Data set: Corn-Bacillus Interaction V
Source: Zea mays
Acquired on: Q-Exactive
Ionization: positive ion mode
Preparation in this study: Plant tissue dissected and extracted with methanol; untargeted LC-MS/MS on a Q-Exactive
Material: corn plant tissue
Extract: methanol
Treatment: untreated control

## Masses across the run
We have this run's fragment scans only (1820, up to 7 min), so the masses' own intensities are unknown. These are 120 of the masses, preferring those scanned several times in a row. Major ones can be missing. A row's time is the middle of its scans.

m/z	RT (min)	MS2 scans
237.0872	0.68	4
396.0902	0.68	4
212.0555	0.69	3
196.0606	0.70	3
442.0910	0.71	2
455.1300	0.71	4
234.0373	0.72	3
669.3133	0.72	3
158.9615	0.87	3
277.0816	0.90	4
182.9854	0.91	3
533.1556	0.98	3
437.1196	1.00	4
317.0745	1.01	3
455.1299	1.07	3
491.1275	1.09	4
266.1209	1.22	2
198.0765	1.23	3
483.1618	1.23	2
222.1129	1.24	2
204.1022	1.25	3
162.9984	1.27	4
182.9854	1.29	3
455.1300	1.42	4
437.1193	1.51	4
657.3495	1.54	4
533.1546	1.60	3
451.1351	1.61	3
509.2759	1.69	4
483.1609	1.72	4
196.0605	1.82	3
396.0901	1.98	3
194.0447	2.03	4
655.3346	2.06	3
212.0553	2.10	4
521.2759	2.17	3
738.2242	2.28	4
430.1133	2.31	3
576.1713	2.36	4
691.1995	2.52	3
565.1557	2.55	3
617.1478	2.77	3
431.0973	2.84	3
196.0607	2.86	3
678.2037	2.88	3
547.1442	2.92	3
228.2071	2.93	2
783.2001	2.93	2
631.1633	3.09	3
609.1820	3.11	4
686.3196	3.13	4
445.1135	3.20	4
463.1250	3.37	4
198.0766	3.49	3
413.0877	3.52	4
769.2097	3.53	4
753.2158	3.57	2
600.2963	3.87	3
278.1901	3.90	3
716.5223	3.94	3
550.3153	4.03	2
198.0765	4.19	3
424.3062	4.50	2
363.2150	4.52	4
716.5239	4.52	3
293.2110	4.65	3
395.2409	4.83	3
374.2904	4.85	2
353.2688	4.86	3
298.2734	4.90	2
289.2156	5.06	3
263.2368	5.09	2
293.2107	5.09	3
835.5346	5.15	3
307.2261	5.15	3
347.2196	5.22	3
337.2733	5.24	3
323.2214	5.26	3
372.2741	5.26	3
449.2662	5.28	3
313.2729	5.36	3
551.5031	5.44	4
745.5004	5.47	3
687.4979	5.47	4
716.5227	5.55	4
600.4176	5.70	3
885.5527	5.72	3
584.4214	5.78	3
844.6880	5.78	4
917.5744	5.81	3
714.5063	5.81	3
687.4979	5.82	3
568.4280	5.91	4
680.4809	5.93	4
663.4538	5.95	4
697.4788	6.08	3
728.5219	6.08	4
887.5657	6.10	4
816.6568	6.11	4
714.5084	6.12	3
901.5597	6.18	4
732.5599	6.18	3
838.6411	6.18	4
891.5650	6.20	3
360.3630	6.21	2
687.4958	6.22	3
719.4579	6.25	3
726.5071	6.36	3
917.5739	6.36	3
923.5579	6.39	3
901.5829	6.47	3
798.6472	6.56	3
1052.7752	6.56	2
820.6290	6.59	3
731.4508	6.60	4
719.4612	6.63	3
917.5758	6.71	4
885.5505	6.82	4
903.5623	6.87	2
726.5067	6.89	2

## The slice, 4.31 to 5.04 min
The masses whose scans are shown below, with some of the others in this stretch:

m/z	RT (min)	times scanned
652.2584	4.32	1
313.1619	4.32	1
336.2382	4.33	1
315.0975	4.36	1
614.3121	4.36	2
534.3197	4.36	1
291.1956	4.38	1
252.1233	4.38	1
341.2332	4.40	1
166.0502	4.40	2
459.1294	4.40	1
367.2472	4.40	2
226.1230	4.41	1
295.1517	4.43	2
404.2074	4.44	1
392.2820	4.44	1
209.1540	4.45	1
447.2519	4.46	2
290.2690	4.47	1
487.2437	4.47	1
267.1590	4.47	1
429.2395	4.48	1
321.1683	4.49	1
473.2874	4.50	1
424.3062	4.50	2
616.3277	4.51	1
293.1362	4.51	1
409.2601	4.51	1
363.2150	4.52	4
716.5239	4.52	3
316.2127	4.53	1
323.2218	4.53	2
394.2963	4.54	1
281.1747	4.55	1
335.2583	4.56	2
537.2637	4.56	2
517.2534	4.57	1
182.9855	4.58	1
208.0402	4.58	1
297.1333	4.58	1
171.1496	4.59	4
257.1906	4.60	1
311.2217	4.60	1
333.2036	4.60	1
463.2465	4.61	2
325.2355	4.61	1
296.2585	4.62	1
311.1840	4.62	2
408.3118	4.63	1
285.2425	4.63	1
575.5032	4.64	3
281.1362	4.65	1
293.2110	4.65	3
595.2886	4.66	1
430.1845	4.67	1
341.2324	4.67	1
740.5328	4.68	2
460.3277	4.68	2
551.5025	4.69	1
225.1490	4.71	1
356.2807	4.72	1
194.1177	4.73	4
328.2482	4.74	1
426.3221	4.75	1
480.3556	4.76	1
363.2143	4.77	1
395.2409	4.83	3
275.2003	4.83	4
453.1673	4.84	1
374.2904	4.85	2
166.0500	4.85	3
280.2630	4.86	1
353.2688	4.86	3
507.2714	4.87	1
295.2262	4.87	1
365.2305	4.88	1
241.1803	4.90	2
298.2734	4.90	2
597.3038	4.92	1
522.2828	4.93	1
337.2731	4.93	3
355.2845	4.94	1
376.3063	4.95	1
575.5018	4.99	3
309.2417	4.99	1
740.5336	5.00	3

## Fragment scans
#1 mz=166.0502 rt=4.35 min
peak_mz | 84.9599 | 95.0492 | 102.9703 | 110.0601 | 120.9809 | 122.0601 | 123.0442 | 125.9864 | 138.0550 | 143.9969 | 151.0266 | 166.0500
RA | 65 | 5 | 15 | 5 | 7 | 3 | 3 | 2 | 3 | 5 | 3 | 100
Reads as calcium adduct ion (CaC2H12N3O3+).

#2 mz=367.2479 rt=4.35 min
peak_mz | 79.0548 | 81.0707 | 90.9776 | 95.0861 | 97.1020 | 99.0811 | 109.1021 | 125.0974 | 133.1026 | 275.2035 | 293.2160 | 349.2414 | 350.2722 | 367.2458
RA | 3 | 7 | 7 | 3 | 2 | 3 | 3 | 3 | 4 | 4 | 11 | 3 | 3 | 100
Fragments with one fitting formula: 95.0861 C7H11+, 79.0548 C6H7+.

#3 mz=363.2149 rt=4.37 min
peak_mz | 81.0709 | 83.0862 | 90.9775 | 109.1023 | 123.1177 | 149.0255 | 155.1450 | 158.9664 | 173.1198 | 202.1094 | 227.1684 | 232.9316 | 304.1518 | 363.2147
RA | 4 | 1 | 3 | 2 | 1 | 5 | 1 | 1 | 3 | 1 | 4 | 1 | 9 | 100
Fragments with one fitting formula: 83.0862 C6H11+.

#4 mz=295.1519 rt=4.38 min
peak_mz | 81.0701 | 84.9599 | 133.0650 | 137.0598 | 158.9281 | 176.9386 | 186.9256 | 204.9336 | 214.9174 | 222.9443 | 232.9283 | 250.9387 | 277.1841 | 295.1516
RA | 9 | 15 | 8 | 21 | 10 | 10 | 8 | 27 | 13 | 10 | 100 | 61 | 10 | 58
Best ion formula, uncertain: C14H24NaO5+. A better scan would help confirm this. Much of the strong signal is not assigned to this ion.

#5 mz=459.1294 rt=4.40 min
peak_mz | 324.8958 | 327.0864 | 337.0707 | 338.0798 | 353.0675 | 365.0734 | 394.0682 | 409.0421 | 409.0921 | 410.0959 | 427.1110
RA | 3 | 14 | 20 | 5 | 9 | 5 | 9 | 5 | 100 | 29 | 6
Best ion formula, uncertain: C23H23O10+.
Fragment ions:
409.0921 C22H17O8+
337.0707 C19H13O6+
327.0864 C18H15O6+

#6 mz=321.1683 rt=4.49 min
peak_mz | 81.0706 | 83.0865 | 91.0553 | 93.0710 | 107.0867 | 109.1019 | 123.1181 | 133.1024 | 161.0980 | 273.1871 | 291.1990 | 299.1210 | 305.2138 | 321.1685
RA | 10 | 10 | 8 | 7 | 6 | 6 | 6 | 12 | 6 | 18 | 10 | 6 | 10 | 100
Best ion formula, uncertain: C16H26NaO5+. This spectrum alone may not be enough to confirm it.

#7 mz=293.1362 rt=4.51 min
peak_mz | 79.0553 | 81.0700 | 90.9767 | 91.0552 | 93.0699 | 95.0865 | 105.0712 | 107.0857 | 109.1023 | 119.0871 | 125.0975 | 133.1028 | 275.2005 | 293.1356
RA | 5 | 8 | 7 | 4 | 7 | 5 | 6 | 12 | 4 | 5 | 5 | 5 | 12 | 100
Ion formula C14H22NaO5+; adduct and structure open. Another ion of the same compound would help confirm this.

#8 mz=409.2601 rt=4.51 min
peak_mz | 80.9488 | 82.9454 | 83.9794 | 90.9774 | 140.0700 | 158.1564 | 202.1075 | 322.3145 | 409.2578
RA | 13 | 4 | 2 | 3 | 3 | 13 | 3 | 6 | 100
Best ion formula, uncertain: C23H37O6+. A better scan would help confirm this.

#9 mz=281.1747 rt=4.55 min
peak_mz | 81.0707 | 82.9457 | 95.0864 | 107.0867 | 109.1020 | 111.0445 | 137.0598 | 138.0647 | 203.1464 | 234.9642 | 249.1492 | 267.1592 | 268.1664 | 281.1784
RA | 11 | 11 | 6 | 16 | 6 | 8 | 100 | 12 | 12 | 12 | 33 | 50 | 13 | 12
Best ion formula, uncertain: C16H25O4+. Another ion of the same compound would help confirm this.
Fragment ions:
268.1664 C15H24O4+•
267.1592 C15H23O4+ (loss of CH2)
249.1492 C15H21O3+ (loss of CH4O)
137.0598 C8H9O2+
111.0445 C6H7O2+
109.1020 C8H13+
95.0864 C7H11+
81.0707 C6H9+

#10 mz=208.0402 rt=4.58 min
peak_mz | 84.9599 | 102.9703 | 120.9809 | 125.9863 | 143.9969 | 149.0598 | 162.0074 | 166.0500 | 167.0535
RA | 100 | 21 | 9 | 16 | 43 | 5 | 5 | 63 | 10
Reads as calcium adduct ion (CaC7H10N3O2+).

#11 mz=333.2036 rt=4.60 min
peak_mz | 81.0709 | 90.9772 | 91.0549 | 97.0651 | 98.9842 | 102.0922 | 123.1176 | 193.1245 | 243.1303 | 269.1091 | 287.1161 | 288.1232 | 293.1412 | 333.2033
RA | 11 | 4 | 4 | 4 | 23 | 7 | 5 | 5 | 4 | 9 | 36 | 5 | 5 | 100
Best ion formula, uncertain: C18H30NaO4+. A better scan would help confirm this.

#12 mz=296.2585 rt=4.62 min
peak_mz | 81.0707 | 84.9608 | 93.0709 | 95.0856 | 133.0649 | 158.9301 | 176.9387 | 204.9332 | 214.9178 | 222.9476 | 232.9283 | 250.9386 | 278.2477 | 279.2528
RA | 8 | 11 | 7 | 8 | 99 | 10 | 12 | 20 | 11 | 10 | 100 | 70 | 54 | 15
Ion formula C18H34NO2+; adduct and structure open. A better scan would help confirm this. Much of the strong signal is not assigned to this ion.

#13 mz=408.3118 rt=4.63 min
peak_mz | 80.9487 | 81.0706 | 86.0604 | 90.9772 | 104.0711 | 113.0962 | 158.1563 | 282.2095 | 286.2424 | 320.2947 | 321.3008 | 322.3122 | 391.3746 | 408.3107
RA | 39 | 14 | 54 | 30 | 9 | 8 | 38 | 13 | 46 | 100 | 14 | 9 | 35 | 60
Best ion formula, uncertain: C24H42NO4+. A better scan would help confirm this.

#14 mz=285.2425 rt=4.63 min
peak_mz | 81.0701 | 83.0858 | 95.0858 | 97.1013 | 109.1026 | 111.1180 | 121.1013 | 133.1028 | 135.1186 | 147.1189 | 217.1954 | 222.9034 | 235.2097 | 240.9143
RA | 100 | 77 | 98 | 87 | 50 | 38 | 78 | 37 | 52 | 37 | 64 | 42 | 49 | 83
Candidate ion formulas, none certain: C17H33O3+, score 0.50. Fragments with one fitting formula: 97.1013 C7H13+, 95.0858 C7H11+, 83.0858 C6H11+, 81.0701 C6H9+.

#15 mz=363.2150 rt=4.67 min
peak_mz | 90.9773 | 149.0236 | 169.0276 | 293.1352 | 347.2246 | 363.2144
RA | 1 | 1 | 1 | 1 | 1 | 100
Best ion formula, uncertain: C19H32NaO5+. A better scan would help confirm this.
Chance of each structure for C19H32O5 [M+Na]+:
11% CCC(C)COCCOCCOCCOCCOc1ccccc1
89% not listed
Fragment ions:
363.2144 C19H32NaO5+ precursor
293.1352 C14H22NaO5+ (loss of C5H10)
149.0236 C8H5O3+

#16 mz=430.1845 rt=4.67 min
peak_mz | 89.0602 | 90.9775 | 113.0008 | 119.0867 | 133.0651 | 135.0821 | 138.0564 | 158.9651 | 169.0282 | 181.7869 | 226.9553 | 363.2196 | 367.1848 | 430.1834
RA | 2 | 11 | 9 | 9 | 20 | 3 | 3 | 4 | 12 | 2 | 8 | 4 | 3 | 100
Best ion formula, uncertain: C21H29NNaO7+. Another ion of the same compound would help confirm this.

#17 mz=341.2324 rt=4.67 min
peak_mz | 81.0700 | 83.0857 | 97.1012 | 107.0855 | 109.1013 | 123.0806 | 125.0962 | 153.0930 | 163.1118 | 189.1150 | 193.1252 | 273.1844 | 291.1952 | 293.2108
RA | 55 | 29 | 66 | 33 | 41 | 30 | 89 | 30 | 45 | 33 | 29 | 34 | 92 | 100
Likely formula C19H32O5 ([M+H]+, ion C19H33O5+).
Fragment ions:
293.2108 C18H29O3+ (loss of CH4O2)
291.1952 C18H27O3+
273.1844 C18H25O2+
163.1118 C11H15O+
125.0962 C8H13O+
123.0806 C8H11O+
109.1013 C8H13+
107.0855 C8H11+
97.1012 C7H13+
83.0857 C6H11+
81.0700 C6H9+

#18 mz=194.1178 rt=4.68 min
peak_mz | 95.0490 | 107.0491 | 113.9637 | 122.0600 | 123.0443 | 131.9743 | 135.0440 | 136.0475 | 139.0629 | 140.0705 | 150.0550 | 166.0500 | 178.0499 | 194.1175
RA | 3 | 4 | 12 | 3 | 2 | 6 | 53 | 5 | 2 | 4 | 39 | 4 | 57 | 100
Likely formula C11H15NO2 ([M+H]+, ion C11H16NO2+).
Fragment ions:
194.1175 C11H16NO2+ precursor
150.0550 C8H8NO2+ (loss of C3H8)
140.0705 C7H10NO2+ (loss of C4H6)
135.0440 C8H7O2+ (loss of C3H9N)
122.0600 C7H8NO+ (loss of C4H8O)
107.0491 C7H7O+ (loss of C4H9NO)
95.0490 C6H7O+ (loss of C5H9NO)

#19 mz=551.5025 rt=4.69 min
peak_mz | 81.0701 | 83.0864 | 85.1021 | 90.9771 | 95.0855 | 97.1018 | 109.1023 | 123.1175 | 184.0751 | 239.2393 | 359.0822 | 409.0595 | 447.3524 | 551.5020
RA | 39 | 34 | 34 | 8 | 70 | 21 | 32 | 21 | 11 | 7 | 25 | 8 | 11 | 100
Best ion formula, uncertain: C35H67O4+. Likely class: Glycerolipids. A better scan would help confirm this.
Fragment ions:
551.5020 C35H67O4+ precursor
123.1175 C9H15+
97.1018 C7H13+
95.0855 C7H11+
85.1021 C6H13+
83.0864 C6H11+
81.0701 C6H9+

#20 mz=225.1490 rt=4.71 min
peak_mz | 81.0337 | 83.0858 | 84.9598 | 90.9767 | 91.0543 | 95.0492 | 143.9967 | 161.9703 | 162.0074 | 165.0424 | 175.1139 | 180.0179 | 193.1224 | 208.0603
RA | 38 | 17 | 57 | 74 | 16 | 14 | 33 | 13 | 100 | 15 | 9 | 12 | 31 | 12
Likely formula C13H20O3 ([M+H]+, ion C13H21O3+). Much of the strong signal is not assigned to this ion.

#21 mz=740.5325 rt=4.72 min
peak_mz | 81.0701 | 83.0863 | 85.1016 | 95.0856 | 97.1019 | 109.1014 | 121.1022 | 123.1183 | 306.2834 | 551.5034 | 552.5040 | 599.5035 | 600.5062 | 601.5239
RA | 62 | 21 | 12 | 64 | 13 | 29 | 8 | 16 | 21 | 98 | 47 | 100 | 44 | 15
Fragments with one fitting formula: 109.1014 C8H13+, 95.0856 C7H11+, 85.1016 C6H13+, 81.0701 C6H9+.

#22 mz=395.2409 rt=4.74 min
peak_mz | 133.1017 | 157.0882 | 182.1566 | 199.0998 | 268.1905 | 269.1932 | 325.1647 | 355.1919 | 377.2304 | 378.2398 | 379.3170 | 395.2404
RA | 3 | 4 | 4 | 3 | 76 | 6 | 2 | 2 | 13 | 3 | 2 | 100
Best ion formula, uncertain: C20H36NaO6+. A better scan would help confirm this.

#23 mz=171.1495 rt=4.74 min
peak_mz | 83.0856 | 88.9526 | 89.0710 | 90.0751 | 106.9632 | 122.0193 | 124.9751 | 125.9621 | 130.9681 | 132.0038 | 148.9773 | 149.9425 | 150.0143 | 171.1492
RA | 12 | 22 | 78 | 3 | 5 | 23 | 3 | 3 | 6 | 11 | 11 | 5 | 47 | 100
Best ion formula, uncertain: C9H19N2O+. A better scan would help confirm this.

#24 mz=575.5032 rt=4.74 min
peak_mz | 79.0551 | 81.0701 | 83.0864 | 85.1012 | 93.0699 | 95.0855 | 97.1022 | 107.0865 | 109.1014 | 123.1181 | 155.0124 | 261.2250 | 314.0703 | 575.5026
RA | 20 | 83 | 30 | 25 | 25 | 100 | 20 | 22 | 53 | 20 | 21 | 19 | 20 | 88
Best ion formula, uncertain: C37H67O4+. This spectrum alone may not be enough to confirm it.
Fragment ions:
575.5026 C37H67O4+ precursor
109.1014 C8H13+
107.0865 C8H11+
97.1022 C7H13+
95.0855 C7H11+
93.0699 C7H9+
85.1012 C6H13+
83.0864 C6H11+
81.0701 C6H9+
79.0551 C6H7+

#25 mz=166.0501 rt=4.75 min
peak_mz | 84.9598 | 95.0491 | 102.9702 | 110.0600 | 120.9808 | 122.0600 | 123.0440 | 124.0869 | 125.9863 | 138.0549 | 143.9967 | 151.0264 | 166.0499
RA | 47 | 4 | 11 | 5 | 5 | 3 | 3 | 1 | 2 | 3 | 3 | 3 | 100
Reads as calcium adduct ion (CaC2H12N3O3+).

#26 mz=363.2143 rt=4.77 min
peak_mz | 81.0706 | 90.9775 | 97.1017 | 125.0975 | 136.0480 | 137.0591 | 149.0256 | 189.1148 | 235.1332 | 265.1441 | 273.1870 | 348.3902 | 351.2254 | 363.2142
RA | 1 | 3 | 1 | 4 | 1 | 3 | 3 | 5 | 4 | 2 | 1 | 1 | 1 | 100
Ion formula C19H32NaO5+; adduct and structure open. A better scan would help confirm this.

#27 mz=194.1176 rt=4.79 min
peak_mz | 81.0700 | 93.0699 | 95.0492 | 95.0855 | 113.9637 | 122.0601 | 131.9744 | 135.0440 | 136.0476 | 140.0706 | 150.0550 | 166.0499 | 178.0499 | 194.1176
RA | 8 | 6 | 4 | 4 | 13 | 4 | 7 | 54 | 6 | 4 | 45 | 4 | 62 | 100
Ion formula C11H16NO2+; adduct and structure open.
Fragment ions:
194.1176 C11H16NO2+ precursor
150.0550 C8H8NO2+ (loss of C3H8)
140.0706 C7H10NO2+ (loss of C4H6)
135.0440 C8H7O2+ (loss of C3H9N)
122.0601 C7H8NO+ (loss of C4H8O)
95.0855 C7H11+ (loss of C4H5NO2)
95.0492 C6H7O+ (loss of C5H9NO)
93.0699 C7H9+
81.0700 C6H9+

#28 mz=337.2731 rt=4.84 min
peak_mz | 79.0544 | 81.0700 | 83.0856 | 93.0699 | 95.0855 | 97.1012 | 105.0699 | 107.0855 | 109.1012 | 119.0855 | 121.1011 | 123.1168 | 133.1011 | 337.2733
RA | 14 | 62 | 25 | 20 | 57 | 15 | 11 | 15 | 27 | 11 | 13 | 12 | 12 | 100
A weak lead: MG 18:2, C21H38O4, [M+H-H2O]+.
Fragment ions:
337.2733 C21H37O3+ precursor
133.1011 C10H13+
123.1168 C9H15+
121.1011 C9H13+
119.0855 C9H11+
109.1012 C8H13+
107.0855 C8H11+
105.0699 C8H9+
97.1012 C7H13+
95.0855 C7H11+
93.0699 C7H9+
83.0856 C6H11+
81.0700 C6H9+
79.0544 C6H7+

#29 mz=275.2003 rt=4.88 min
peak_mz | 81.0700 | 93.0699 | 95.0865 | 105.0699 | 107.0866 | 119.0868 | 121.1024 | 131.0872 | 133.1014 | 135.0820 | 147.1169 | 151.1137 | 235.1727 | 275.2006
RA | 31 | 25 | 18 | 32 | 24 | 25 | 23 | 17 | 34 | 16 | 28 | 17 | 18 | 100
Ion formula C18H27O2+; adduct and structure open. A better scan would help confirm this.

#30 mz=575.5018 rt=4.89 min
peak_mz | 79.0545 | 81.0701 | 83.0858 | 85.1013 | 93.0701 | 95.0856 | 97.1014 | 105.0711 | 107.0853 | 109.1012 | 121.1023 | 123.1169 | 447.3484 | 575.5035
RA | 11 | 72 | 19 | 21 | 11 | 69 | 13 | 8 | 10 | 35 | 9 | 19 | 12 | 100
Best ion formula, uncertain: C37H67O4+. This spectrum alone may not be enough to confirm it.
Fragment ions:
575.5035 C37H67O4+ precursor
447.3484 C28H47O4+
123.1169 C9H15+
109.1012 C8H13+
107.0853 C8H11+
97.1014 C7H13+
95.0856 C7H11+
93.0701 C7H9+
85.1013 C6H13+
83.0858 C6H11+
81.0701 C6H9+
79.0545 C6H7+

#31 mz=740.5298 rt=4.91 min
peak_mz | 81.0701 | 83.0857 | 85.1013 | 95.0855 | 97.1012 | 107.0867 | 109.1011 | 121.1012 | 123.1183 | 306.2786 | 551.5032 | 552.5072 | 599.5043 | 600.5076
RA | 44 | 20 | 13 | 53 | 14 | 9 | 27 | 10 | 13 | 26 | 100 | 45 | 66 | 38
Fragments with one fitting formula: 121.1012 C9H13+, 109.1011 C8H13+, 97.1012 C7H13+, 95.0855 C7H11+, 85.1013 C6H13+, 83.0857 C6H11+, 81.0701 C6H9+.

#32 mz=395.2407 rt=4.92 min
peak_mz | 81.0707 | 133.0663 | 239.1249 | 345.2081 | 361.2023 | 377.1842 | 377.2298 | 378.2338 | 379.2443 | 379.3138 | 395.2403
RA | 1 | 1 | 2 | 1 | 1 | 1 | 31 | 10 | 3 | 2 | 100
Best ion formula, uncertain: C20H36NaO6+.
Chance of each structure for C20H36O6 [M+Na]+:
6% 13,14-Dihydro-19R-hydroxy-PGE1, CC(O)CCCC(O)CCC1C(O)CC(=O)C1CCCCCCC(=O)O
4% TXB1, CCCCCC(O)C=CC1OC(O)CC(O)C1CCCCCCC(=O)O
90% not listed
Fragment ions:
395.2403 C20H36NaO6+ precursor
377.2298 C20H34NaO5+ (loss of H2O)
239.1249 C11H20NaO4+
81.0707 C6H9+

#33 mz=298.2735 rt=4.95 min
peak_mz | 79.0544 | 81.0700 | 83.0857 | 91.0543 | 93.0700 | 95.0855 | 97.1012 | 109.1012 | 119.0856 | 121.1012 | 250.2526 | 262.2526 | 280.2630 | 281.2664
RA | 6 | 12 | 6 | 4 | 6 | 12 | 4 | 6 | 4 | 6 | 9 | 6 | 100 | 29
A weak lead: SPB 18:2;O2, C18H35NO2, [M+H]+.
Fragment ions:
280.2630 C18H34NO+ (loss of H2O)
262.2526 C18H32N+ (loss of 2 H2O)
250.2526 C17H32N+ (loss of CH4O2)
121.1012 C9H13+
109.1012 C8H13+
97.1012 C7H13+
95.0855 C7H11+
93.0700 C7H9+
83.0857 C6H11+
81.0700 C6H9+
79.0544 C6H7+

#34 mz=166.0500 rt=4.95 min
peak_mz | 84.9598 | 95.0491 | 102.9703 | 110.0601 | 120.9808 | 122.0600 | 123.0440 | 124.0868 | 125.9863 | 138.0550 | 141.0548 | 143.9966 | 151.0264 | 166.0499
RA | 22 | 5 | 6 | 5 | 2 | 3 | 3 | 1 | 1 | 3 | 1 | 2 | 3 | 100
Reads as calcium adduct ion (CaC2H12N3O3+).

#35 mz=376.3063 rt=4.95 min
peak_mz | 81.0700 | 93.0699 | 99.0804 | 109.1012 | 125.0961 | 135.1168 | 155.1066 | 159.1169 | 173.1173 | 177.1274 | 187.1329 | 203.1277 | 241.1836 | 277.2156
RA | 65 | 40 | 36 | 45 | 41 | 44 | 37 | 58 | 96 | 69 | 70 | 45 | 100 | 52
Ion formula C20H42NO5+; adduct and structure open.
Fragment ions:
277.2156 C18H29O2+
203.1277 C10H19O4+
187.1329 C10H19O3+
177.1274 C12H17O+
173.1173 C9H17O3+
159.1169 C12H15+
155.1066 C9H15O2+
135.1168 C10H15+
125.0961 C8H13O+
109.1012 C8H13+
99.0804 C6H11O+
93.0699 C7H9+
81.0700 C6H9+

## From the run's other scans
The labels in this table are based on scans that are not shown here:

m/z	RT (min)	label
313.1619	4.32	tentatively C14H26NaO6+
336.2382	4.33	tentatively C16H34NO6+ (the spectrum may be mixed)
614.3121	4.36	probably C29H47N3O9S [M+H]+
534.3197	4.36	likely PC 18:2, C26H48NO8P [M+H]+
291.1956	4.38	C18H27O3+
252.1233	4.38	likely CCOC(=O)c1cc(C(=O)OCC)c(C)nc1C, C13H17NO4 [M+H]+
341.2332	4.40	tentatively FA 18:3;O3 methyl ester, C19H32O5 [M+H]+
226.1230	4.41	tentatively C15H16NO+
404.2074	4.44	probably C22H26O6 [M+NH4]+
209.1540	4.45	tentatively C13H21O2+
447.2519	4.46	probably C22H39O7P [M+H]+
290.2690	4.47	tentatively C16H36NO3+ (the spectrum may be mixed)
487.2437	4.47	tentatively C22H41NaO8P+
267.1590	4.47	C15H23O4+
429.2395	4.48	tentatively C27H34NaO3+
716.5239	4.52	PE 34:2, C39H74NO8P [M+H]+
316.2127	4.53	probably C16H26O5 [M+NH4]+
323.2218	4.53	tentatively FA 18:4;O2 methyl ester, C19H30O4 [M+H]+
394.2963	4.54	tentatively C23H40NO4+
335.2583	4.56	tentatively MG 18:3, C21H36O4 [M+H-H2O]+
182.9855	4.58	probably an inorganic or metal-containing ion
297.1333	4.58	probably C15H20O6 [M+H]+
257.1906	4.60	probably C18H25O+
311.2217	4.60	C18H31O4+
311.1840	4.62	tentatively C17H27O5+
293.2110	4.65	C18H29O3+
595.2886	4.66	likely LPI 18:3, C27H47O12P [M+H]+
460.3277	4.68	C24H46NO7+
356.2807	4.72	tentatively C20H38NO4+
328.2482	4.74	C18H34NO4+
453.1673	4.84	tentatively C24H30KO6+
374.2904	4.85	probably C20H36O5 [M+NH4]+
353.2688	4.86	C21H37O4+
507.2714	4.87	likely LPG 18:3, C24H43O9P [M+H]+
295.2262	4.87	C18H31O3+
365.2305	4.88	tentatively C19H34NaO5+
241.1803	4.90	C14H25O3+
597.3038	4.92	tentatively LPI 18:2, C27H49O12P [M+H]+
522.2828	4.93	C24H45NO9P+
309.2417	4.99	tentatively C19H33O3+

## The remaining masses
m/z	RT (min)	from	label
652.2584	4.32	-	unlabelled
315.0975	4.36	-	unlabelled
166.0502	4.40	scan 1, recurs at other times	probably a calcium adduct ion (perhaps background, or a peak's tail)
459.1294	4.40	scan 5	tentatively C23H23O10+
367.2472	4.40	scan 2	unlabelled
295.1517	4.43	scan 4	tentatively C14H24NaO5+ (the spectrum may be mixed)
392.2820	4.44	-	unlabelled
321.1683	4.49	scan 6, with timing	probably [M+Na]+ of the molecule that gives 316.2127 (C16H26O5)
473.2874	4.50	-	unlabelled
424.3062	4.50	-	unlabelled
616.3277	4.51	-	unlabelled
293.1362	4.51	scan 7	probably C14H22NaO5+
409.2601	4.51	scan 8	tentatively C23H37O6+
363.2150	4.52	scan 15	tentatively C19H32NaO5+
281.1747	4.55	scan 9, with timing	probably [M+H-H2O]+ of the molecule that gives 316.2127 (C16H26O5)
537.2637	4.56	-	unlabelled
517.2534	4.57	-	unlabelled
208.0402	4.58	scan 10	probably a calcium adduct ion
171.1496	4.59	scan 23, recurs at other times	tentatively C9H19N2O+ (perhaps background, or a peak's tail)
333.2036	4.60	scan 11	tentatively C18H30NaO4+
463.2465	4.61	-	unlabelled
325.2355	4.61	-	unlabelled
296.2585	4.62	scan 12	probably C18H34NO2+ (the spectrum may be mixed)
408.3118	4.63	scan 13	tentatively C24H42NO4+
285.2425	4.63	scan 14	unlabelled
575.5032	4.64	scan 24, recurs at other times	tentatively C37H67O4+ (perhaps background, or a peak's tail)
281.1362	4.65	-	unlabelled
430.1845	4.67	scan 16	tentatively C21H29NNaO7+
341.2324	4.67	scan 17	probably C19H32O5 [M+H]+
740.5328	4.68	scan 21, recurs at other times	unlabelled (perhaps background, or a peak's tail)
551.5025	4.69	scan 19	tentatively C35H67O4+
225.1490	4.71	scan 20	probably C13H20O3 [M+H]+ (the spectrum may be mixed)
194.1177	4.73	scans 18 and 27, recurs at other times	probably C11H15NO2 [M+H]+ (perhaps background, or a peak's tail)
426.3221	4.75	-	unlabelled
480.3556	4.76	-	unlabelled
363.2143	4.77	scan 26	probably C19H32NaO5+
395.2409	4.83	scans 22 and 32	tentatively C20H36NaO6+
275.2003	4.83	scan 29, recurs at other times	probably C18H27O2+ (perhaps background, or a peak's tail)
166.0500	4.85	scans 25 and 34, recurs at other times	probably a calcium adduct ion (perhaps background, or a peak's tail)
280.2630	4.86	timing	probably [M+H-H2O]+ of the molecule that gives 298.2734 (tentatively SPB 18:2;O2)
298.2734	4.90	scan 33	tentatively SPB 18:2;O2, C18H35NO2 [M+H]+
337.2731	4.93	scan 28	tentatively MG 18:2, C21H38O4 [M+H-H2O]+
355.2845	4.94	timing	probably [M+H]+ of the molecule that gives 337.2731 (tentatively MG 18:2)
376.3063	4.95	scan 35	C20H42NO5+
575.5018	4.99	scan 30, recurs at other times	tentatively C37H67O4+ (perhaps background, or a peak's tail)
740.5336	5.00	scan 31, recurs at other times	unlabelled (perhaps background, or a peak's tail)

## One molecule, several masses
- At 4.53 min, 3 masses probably come from one molecule, C16H26O5: 316.2127 [M+NH4]+, 321.1683 [M+Na]+ and 281.1747 [M+H-H2O]+.
- At 4.90 min, 2 masses probably come from one molecule, tentatively SPB 18:2;O2 (C18H35NO2): 298.2734 [M+H]+ and 280.2630 [M+H-H2O]+.
- At 4.93 min, 2 masses probably come from one molecule, tentatively MG 18:2 (C21H38O4): 337.2731 [M+H-H2O]+ and 355.2845 [M+H]+.